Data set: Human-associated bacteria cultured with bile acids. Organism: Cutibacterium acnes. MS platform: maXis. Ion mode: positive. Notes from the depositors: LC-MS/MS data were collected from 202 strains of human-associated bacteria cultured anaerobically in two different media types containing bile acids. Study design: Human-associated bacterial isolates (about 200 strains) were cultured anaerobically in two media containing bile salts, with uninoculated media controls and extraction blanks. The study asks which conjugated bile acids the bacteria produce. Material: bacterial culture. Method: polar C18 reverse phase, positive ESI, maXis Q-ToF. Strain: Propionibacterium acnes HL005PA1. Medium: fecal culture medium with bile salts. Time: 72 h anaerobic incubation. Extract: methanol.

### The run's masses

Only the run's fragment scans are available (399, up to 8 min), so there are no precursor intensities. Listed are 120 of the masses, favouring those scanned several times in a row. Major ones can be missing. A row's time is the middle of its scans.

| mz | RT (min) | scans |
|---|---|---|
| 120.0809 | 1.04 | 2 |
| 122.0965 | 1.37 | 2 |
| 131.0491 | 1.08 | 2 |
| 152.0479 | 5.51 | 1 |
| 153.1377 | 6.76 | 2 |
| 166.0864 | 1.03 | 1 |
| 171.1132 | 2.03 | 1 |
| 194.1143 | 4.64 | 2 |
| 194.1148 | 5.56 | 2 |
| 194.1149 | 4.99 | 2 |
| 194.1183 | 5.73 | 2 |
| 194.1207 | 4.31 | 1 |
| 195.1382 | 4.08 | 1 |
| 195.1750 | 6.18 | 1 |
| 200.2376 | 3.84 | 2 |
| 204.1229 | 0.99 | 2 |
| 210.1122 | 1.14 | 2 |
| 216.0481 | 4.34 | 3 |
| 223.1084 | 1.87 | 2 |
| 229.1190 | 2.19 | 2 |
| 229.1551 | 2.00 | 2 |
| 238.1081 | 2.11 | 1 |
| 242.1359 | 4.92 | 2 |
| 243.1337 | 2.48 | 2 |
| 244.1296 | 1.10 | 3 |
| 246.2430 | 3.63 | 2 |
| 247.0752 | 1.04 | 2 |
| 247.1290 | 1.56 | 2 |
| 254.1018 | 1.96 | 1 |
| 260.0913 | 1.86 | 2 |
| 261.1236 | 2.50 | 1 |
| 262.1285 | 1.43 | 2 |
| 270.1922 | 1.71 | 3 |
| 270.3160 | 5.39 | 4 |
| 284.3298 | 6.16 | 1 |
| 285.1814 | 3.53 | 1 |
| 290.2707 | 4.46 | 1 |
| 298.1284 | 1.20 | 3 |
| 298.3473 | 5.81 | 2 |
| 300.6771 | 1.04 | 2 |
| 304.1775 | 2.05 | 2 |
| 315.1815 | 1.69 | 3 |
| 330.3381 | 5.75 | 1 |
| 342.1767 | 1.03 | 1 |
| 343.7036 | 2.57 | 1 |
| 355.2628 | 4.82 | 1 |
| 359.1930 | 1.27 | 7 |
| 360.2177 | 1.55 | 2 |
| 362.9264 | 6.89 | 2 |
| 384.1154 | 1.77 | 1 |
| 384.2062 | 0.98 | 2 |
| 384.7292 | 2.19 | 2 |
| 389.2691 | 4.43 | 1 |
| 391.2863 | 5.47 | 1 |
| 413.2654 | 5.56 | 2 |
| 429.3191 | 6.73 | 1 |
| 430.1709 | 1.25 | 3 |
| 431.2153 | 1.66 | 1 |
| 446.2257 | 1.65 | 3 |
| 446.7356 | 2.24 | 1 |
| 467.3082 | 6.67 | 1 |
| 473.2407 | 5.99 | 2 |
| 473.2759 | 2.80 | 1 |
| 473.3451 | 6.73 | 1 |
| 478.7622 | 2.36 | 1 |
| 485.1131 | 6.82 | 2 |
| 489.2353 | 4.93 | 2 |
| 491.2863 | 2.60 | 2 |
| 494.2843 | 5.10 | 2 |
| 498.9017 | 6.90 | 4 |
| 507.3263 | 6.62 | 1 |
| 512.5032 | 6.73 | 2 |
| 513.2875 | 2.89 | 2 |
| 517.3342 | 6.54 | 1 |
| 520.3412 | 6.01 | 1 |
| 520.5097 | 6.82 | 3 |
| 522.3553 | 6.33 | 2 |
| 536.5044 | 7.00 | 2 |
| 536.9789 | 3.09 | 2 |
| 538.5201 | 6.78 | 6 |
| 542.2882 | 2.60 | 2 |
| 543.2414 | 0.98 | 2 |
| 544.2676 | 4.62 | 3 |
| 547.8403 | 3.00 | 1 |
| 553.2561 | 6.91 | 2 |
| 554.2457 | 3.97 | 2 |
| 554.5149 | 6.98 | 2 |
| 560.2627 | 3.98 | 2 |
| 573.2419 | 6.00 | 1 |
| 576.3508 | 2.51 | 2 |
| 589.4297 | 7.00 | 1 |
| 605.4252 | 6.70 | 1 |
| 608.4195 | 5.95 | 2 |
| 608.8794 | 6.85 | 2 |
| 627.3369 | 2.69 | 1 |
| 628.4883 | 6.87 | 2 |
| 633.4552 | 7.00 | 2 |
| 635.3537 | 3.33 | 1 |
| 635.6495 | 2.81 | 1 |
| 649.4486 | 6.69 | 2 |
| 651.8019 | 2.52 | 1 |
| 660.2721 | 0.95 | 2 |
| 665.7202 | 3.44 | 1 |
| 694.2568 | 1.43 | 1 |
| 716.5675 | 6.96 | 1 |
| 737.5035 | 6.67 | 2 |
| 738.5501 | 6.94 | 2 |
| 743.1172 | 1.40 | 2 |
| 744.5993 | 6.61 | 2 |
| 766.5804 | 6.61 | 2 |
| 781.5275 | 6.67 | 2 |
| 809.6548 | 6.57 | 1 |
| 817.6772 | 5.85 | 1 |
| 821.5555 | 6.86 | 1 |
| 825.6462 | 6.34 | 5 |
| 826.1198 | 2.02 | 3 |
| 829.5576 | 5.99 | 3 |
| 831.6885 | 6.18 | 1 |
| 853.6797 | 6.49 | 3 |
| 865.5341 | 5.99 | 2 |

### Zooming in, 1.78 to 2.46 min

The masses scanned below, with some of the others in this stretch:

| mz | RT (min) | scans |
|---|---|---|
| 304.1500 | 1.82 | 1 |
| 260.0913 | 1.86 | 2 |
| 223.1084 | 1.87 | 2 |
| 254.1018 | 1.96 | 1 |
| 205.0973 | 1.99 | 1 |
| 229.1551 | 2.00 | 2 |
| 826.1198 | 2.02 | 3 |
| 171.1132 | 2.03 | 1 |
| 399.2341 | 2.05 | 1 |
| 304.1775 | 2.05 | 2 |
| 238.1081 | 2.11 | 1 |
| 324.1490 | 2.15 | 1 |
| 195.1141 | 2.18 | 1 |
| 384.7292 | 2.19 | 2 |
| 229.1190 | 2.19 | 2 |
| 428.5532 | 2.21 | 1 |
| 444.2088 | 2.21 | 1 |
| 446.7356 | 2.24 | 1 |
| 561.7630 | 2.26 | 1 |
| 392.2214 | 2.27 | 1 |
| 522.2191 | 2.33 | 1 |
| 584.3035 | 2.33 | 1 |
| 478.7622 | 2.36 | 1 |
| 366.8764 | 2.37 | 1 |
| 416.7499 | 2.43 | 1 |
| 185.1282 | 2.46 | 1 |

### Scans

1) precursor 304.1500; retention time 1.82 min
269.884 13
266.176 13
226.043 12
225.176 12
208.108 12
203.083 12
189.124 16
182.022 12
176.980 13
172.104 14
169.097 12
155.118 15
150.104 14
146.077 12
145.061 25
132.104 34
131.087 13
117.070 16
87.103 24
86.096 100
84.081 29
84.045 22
The ion is C12H22N3O6+. A better scan would help confirm this.
Fragment ions:
  208.108 = C10H14N3O2+
  203.083 = C11H11N2O2+
  189.124 = C8H17N2O3+
  169.097 = C8H13N2O2+
  155.118 = C8H15N2O+
  150.104 = C10H14O+•
  145.061 = C5H9N2O3+
  117.070 = C9H9+
  86.096 = C5H12N+
  84.081 = C5H10N+
  84.045 = C4H6NO+
Chance of each structure for C12H21N3O6 [M+H]+:
  0.19 Asp-Gly-Leu, CC(C)CC(NC(=O)CNC(=O)C(N)CC(=O)O)C(=O)O
  0.05 Asp-Gly-Ile, CCC(C)C(NC(=O)CNC(=O)C(N)CC(=O)O)C(=O)O
  0.04 Gly-Asp-Ile, CCC(C)C(NC(=O)C(CC(=O)O)NC(=O)CN)C(=O)O
  0.04 Leu-Gly-Asp, CC(C)CC(N)C(=O)NCC(=O)NC(CC(=O)O)C(=O)O
  0.68 other

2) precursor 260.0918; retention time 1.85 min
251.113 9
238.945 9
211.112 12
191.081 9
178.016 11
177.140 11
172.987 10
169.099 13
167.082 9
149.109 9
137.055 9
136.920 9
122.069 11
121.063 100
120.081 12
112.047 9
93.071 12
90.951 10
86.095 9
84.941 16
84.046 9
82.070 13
Best ion formula, uncertain: C14H14NO4+. Some main peaks are unassigned, so the spectrum may be mixed.

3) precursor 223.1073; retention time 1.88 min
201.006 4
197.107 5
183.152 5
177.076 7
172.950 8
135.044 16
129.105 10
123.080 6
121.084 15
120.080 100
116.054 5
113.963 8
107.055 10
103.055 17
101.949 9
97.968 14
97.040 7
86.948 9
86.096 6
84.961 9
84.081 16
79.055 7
Likely formula C11H14N2O3 ([M+H]+, ion C11H15N2O3+). Class: Carboxylic acids and derivatives.
Fragment ions:
  135.044 = C8H7O2+ (C3H8N2O lost)
  123.080 = C8H11O+
  120.080 = C8H10N+
  103.055 = C8H7+
  97.040 = C4H5N2O+
  86.096 = C5H12N+
  84.081 = C5H10N+
  79.055 = C6H7+

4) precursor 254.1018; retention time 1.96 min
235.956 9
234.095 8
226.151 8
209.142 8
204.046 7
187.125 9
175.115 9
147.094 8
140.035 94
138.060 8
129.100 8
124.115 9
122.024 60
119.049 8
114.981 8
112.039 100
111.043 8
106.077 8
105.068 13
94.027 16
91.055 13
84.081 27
Likely formula C12H15NO5 ([M+H]+, ion C12H16NO5+).
Fragment ions:
  140.035 = C6H6NO3+
  122.024 = C6H4NO2+
  119.049 = C8H7O+
  112.039 = C5H6NO2+
  91.055 = C7H7+
  84.081 = C5H10N+

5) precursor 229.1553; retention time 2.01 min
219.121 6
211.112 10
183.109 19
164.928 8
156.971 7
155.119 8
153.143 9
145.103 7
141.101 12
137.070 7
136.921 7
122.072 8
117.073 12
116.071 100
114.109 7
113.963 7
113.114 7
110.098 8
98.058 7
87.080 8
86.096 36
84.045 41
Likely formula C11H20N2O3 ([M+H]+, ion C11H21N2O3+). Class: Carboxylic acids and derivatives.
Fragment ions:
  155.119 = C8H15N2O+ (C3H6O2 lost)
  116.071 = C5H10NO2+
  87.080 = C5H11O+
  86.096 = C5H12N+
  84.045 = C4H6NO+

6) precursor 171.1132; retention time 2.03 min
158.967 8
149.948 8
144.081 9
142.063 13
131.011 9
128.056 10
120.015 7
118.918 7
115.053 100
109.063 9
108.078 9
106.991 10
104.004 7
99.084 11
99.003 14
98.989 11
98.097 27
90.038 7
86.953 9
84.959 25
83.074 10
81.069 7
Best ion formula, uncertain: C8H15N2O2+. Some main peaks are unassigned, so the spectrum may be mixed.

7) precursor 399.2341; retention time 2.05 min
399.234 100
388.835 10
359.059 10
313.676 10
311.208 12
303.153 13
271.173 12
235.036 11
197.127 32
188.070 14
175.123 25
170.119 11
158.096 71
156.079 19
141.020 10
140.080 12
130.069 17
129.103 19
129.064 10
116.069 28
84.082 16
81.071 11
Likely Pyroglutamylisoleucylarginine, CCC(C)C(NC(=O)C1CCC(=O)N1)C(=O)NC(CCCN=C(N)N)C(=O)O or a close isomer (C17H30N6O5, [M+H]+). A better scan would help confirm this.
Fragment ions:
  399.234 = C17H31N6O5+ (precursor)
  311.208 = C15H27N4O3+ (C2H4N2O2 lost)
  303.153 = C11H21N5O5+•
  271.173 = C7H23N6O5+
  197.127 = C8H15N5O+•
  188.070 = C11H10NO2+
  175.123 = C11H15N2+
  170.119 = C9H16NO2+
  158.096 = C11H12N+
  129.103 = C6H13N2O+
  81.071 = C6H9+
Chance of each structure for C17H30N6O5 [M+H]+:
  0.07 CC(C)CC(NC(=O)C1CCC(=O)N1)C(=O)NC(CCCN=C(N)N)C(=O)O
  0.07 Pyroglutamylisoleucylarginine, CCC(C)C(NC(=O)C1CCC(=O)N1)C(=O)NC(CCCN=C(N)N)C(=O)O
  0.86 other

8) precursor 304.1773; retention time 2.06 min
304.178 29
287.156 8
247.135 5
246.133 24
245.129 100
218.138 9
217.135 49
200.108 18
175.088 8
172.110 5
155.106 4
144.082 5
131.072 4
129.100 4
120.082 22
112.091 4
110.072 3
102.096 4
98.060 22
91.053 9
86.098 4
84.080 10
Likely formula C15H21N5O2 ([M+H]+, ion C15H22N5O2+). A better scan would help confirm this.
Fragment ions:
  304.178 = C15H22N5O2+ (precursor)
  245.129 = C14H17N2O2+ (CH5N3 lost)
  217.135 = C13H17N2O+ (C2H5N3O lost)
  144.082 = C10H10N+
  98.060 = C5H8NO+
  84.080 = C5H10N+
Chance of each structure for C15H21N5O2 [M+H]+:
  0.18 N=C(N)NCCCC1NC(=O)C(Cc2ccccc2)NC1=O
  0.82 other

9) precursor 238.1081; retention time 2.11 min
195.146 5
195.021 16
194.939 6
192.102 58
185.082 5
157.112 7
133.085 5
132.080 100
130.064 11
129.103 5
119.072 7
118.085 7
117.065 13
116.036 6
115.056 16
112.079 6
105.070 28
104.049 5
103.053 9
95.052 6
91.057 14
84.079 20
Likely formula C12H15NO4 ([M+H]+, ion C12H16NO4+). A better scan would help confirm this.
Fragment ions:
  192.102 = C11H14NO2+ (CH2O2 lost)
  185.082 = C9H13O4+ (C3H3N lost)
  132.080 = C9H10N+
  105.070 = C8H9+
  104.049 = C7H6N+
  103.053 = C8H7+
Chance of each structure for C12H15NO4 [M+H]+:
  0.13 2-[(2-methoxyacetyl)amino]-3-phenylpropanoic acid, COCC(=O)NC(Cc1ccccc1)C(=O)O
  0.03 3-acetamido-2-hydroxy-4-phenylbutanoic acid, CC(=O)NC(Cc1ccccc1)C(O)C(=O)O
  0.84 other

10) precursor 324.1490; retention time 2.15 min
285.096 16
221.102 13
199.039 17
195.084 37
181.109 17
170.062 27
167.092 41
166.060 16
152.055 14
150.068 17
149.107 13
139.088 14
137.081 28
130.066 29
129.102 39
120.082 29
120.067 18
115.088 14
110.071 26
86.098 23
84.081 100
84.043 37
By mass alone: 149.107 C9H13N2+, 110.071 C5H8N3+, 84.081 C5H10N+. Often a marker: 110.071 (histidine immonium), 84.081 (lysine or pipecolate immonium); isomers are possible.

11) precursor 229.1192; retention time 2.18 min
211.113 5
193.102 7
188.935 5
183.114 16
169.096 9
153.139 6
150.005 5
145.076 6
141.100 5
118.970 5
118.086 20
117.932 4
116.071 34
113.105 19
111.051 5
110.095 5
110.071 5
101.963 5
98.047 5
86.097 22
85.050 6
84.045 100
Likely formula C10H16N2O4 ([M+H]+, ion C10H17N2O4+). Class: Carboxylic acids and derivatives.
Fragment ions:
  183.114 = C9H15N2O2+ (CH2O2 lost)
  145.076 = C9H9N2+
  118.086 = C5H12NO2+
  116.071 = C5H10NO2+
  86.097 = C5H12N+
  84.045 = C4H6NO+

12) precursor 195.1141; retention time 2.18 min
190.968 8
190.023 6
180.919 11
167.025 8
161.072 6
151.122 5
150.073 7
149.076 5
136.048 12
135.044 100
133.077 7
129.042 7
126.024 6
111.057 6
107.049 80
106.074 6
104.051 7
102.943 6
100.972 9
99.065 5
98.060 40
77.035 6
The ion is C10H15N2O2+. A better scan would help confirm this.
Fragment ions:
  161.072 = C9H9N2O+
  151.122 = C9H15N2+ (CO2 lost)
  135.044 = C8H7O2+ (C2H8N2 lost)
  133.077 = C8H9N2+ (C2H6O2 lost)
  107.049 = C7H7O+ (C3H8N2O lost)
  98.060 = C5H8NO+ (C5H7NO lost)
Chance of each structure for C10H14N2O2 [M+H]+:
  0.38 O=C1C2CCCN2C(=O)C2CCCN12
  0.04 C=CCC1NC(=O)C2CCCN2C1=O
  0.03 3,6-bis(prop-2-enyl)piperazine-2,5-dione, C=CCC1NC(=O)C(CC=C)NC1=O
  0.55 other

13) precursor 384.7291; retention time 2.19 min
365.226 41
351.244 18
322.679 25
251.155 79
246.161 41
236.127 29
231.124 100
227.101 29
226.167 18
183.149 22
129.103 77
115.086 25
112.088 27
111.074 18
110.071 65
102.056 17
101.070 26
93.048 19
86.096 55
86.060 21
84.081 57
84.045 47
By mass alone: 129.103 C6H13N2O+, 115.086 C5H11N2O+, 110.071 C5H8N3+, 102.056 C4H8NO2+, 86.096 C5H12N+, 86.060 C4H8NO+, 84.081 C5H10N+, 84.045 C4H6NO+. Often a marker: 110.071 (histidine immonium), 86.096 (leucine or isoleucine immonium), 84.081 (lysine or pipecolate immonium); isomers are possible.

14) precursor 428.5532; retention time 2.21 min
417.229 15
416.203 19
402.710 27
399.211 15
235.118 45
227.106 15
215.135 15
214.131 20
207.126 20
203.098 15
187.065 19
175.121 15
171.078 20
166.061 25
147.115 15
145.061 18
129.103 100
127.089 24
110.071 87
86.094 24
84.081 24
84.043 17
By mass alone: 145.061 C5H9N2O3+, 129.103 C6H13N2O+, 84.081 C5H10N+. Often a marker: 84.081 (lysine or pipecolate immonium); isomers are possible.

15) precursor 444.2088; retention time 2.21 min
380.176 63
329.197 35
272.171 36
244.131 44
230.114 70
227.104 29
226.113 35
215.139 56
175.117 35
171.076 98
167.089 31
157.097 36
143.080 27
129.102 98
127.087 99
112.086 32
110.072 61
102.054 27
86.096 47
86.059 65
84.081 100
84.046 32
By mass alone: 171.076 C7H11N2O3+, 127.087 C6H11N2O+, 102.054 C4H8NO2+, 86.096 C5H12N+, 84.081 C5H10N+. Often a marker: 86.096 (leucine or isoleucine immonium), 84.081 (lysine or pipecolate immonium); isomers are possible.

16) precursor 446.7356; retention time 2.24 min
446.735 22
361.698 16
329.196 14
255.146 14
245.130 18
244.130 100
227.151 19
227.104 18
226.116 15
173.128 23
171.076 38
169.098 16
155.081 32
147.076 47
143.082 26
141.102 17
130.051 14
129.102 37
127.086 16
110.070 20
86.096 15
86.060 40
By mass alone: 171.076 C7H11N2O3+, 147.076 C5H11N2O3+, 129.102 C6H13N2O+, 86.096 C5H12N+, 86.060 C4H8NO+. Often a marker: 86.096 (leucine or isoleucine immonium); isomers are possible.

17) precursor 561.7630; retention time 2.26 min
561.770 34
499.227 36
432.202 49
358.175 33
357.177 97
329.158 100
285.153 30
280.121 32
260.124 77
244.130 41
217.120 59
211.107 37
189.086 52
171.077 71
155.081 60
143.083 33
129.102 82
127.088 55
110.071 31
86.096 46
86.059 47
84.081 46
By mass alone: 110.071 C5H8N3+, 86.096 C5H12N+, 84.081 C5H10N+. Often a marker: 110.071 (histidine immonium), 86.096 (leucine or isoleucine immonium), 84.081 (lysine or pipecolate immonium); isomers are possible.

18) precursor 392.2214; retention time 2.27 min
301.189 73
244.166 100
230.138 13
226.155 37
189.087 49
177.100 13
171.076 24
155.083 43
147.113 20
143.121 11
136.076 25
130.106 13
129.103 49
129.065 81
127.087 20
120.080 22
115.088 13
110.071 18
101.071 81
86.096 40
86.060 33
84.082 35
Tentative formulas, best first: C17H34N3O5S+ 0.19. By mass alone: 171.076 C7H11N2O3+, 147.113 C6H15N2O2+, 129.103 C6H13N2O+, 129.065 C5H9N2O2+, 120.080 C8H10N+, 115.088 C5H11N2O+, 110.071 C5H8N3+, 101.071 C4H9N2O+, 86.096 C5H12N+, 86.060 C4H8NO+, 84.082 C5H10N+. Often a marker: 120.080 (phenylalanine immonium), 110.071 (histidine immonium), 86.096 (leucine or isoleucine immonium); isomers are possible.

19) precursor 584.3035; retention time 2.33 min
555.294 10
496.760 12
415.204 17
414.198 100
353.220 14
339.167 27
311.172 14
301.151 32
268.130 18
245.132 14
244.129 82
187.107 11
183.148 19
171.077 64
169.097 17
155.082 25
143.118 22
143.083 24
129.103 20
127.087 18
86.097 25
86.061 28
Best ion formula, uncertain: C25H42N7O9+.
Fragment ions:
  414.198 = C17H28N5O7+
  353.220 = C17H29N4O4+
  339.167 = C15H23N4O5+
  244.129 = C10H18N3O4+
  171.077 = C7H11N2O3+
  169.097 = C8H13N2O2+
  155.082 = C7H11N2O2+
  143.118 = C7H15N2O+
  143.083 = C6H11N2O2+
  129.103 = C6H13N2O+
  127.087 = C6H11N2O+
  86.097 = C5H12N+
  86.061 = C4H8NO+

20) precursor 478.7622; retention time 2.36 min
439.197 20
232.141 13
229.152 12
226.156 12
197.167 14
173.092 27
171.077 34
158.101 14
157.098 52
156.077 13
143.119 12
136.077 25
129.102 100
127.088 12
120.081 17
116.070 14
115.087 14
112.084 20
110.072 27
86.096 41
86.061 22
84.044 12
By mass alone: 173.092 C7H13N2O3+, 156.077 C6H10N3O2+, 143.119 C7H15N2O+, 120.081 C8H10N+, 116.070 C5H10NO2+, 115.087 C5H11N2O+, 86.096 C5H12N+, 86.061 C4H8NO+, 84.044 C4H6NO+. Often a marker: 120.081 (phenylalanine immonium), 86.096 (leucine or isoleucine immonium); isomers are possible.

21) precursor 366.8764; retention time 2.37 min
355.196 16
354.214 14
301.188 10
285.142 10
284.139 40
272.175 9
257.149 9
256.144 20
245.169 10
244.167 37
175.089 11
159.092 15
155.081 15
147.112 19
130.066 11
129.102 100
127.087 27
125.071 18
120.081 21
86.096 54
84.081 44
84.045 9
By mass alone: 159.092 C10H11N2+, 147.112 C6H15N2O2+, 130.066 C9H8N+, 125.071 C6H9N2O+, 120.081 C8H10N+, 86.096 C5H12N+, 84.081 C5H10N+, 84.045 C4H6NO+. Often a marker: 120.081 (phenylalanine immonium), 86.096 (leucine or isoleucine immonium), 84.081 (lysine or pipecolate immonium); isomers are possible.

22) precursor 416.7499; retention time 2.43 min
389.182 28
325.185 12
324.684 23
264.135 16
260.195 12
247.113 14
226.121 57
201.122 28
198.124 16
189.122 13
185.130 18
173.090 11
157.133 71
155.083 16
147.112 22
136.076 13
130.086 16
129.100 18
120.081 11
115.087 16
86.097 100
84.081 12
By mass alone: 147.112 C6H15N2O2+, 136.076 C8H10NO+, 120.081 C8H10N+, 115.087 C5H11N2O+, 86.097 C5H12N+, 84.081 C5H10N+. Often a marker: 86.097 (leucine or isoleucine immonium); isomers are possible.

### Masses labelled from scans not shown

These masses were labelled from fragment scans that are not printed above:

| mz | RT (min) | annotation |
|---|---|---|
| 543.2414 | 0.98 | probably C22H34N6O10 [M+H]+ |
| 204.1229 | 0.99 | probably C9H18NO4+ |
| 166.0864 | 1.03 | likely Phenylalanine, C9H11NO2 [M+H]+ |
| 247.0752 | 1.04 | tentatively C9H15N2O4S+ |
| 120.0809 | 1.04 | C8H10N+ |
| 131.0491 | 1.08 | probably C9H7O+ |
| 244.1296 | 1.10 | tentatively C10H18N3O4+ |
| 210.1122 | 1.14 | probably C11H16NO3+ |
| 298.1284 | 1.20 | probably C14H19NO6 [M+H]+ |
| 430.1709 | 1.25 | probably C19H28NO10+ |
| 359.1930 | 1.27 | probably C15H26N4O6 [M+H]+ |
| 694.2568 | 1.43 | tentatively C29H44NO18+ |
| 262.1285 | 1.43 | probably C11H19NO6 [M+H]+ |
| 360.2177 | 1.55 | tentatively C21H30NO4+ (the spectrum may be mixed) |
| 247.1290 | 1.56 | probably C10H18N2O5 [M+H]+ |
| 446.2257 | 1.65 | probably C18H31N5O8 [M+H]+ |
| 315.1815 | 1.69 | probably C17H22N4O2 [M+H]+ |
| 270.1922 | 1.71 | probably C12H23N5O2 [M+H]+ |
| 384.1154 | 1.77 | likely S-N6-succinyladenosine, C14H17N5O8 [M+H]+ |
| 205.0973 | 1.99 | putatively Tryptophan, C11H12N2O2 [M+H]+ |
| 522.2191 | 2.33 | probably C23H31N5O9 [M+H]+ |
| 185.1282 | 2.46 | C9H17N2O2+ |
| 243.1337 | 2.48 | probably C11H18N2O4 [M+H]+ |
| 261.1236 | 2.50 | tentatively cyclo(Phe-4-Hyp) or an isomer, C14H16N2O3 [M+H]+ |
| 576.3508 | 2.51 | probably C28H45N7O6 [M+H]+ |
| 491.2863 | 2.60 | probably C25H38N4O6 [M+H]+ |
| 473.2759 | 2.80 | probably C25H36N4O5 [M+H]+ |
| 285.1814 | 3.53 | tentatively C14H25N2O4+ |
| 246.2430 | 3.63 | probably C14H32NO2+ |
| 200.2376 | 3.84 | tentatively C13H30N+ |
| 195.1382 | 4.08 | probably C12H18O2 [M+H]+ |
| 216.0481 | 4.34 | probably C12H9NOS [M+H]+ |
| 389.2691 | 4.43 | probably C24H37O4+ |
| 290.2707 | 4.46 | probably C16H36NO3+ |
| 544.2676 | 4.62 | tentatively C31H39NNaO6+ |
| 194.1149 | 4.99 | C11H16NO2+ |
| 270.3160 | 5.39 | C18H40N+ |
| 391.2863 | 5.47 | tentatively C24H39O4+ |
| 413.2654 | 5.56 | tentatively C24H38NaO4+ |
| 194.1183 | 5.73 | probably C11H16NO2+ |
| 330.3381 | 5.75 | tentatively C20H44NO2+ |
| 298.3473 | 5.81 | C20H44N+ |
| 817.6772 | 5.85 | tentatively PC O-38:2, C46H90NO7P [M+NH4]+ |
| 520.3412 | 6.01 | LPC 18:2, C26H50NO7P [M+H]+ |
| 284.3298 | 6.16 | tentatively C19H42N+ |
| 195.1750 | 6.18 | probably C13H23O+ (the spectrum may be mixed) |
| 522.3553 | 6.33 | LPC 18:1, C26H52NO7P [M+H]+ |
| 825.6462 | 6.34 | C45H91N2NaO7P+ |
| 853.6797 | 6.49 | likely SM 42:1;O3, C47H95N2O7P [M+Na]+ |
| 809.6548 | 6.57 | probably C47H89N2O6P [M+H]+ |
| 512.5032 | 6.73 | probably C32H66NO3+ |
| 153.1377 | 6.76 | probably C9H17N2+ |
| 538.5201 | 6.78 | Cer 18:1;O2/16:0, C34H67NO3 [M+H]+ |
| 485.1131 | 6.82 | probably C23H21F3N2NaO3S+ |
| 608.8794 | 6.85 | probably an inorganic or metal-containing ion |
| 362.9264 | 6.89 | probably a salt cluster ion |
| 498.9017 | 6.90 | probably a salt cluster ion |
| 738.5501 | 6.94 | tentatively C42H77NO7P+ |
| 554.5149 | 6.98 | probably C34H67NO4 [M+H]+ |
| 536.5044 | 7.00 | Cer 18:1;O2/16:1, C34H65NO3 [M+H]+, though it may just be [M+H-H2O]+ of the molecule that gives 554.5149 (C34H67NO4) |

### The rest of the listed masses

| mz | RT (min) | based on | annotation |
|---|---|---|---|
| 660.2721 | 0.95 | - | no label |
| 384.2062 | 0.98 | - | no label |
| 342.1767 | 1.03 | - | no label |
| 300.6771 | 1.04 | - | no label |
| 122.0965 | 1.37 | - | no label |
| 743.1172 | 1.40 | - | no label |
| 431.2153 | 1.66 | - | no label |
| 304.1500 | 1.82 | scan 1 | probably C12H22N3O6+ |
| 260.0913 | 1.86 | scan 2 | tentatively C14H14NO4+ (the spectrum may be mixed) |
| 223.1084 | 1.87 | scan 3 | probably C11H14N2O3 [M+H]+ |
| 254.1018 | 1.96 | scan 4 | probably C12H15NO5 [M+H]+ |
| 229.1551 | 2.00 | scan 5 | probably C11H20N2O3 [M+H]+ |
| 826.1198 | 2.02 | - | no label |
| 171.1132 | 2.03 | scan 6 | tentatively C8H15N2O2+ (the spectrum may be mixed) |
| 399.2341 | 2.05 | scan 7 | likely Pyroglutamylisoleucylarginine or an isomer, C17H30N6O5 [M+H]+ |
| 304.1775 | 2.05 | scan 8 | probably C15H21N5O2 [M+H]+ |
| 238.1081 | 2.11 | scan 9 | probably C12H15NO4 [M+H]+ |
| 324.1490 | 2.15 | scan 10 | no label |
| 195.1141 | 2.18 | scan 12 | probably C10H15N2O2+ |
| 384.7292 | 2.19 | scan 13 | no label |
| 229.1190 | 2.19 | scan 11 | probably C10H16N2O4 [M+H]+ |
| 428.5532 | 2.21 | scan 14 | no label |
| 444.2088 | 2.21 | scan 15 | no label |
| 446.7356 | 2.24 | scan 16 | no label |
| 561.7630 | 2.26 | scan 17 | no label |
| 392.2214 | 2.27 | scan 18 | no label |
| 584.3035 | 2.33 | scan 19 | tentatively C25H42N7O9+ |
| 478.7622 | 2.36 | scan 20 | no label |
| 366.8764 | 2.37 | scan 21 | no label |
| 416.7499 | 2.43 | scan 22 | no label |
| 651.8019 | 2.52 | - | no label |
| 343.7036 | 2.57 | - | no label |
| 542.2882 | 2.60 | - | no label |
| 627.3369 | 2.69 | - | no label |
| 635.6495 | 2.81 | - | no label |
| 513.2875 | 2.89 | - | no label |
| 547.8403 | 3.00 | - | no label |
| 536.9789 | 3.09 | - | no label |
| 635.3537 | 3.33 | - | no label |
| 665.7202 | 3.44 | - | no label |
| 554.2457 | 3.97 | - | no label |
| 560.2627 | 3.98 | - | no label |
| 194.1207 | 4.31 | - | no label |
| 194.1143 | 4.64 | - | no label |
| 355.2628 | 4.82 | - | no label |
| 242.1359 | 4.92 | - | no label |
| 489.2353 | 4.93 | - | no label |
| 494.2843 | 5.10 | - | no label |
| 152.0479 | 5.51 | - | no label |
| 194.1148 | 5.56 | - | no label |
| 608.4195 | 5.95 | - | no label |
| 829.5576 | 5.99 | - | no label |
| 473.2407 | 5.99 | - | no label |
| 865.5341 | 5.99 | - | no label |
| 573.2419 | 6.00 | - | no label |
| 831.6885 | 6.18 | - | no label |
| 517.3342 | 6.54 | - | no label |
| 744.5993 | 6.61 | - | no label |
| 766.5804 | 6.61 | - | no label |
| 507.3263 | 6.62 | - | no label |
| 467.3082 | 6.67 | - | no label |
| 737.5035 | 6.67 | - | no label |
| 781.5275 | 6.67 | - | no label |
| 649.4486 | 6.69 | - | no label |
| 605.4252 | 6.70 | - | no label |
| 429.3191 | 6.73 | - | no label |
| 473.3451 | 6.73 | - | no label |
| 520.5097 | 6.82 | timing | probably [M+H-H2O]+ of the molecule that gives 538.5201 (Cer 18:1;O2/16:0) |
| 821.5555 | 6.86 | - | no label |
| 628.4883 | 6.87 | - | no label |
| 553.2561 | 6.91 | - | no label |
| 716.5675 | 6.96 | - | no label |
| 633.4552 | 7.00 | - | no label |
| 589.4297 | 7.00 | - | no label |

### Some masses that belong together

- At 6.78 min, 2 masses probably come from one molecule, Cer 18:1;O2/16:0 (C34H67NO3): 538.5201 [M+H]+ and 520.5097 [M+H-H2O]+.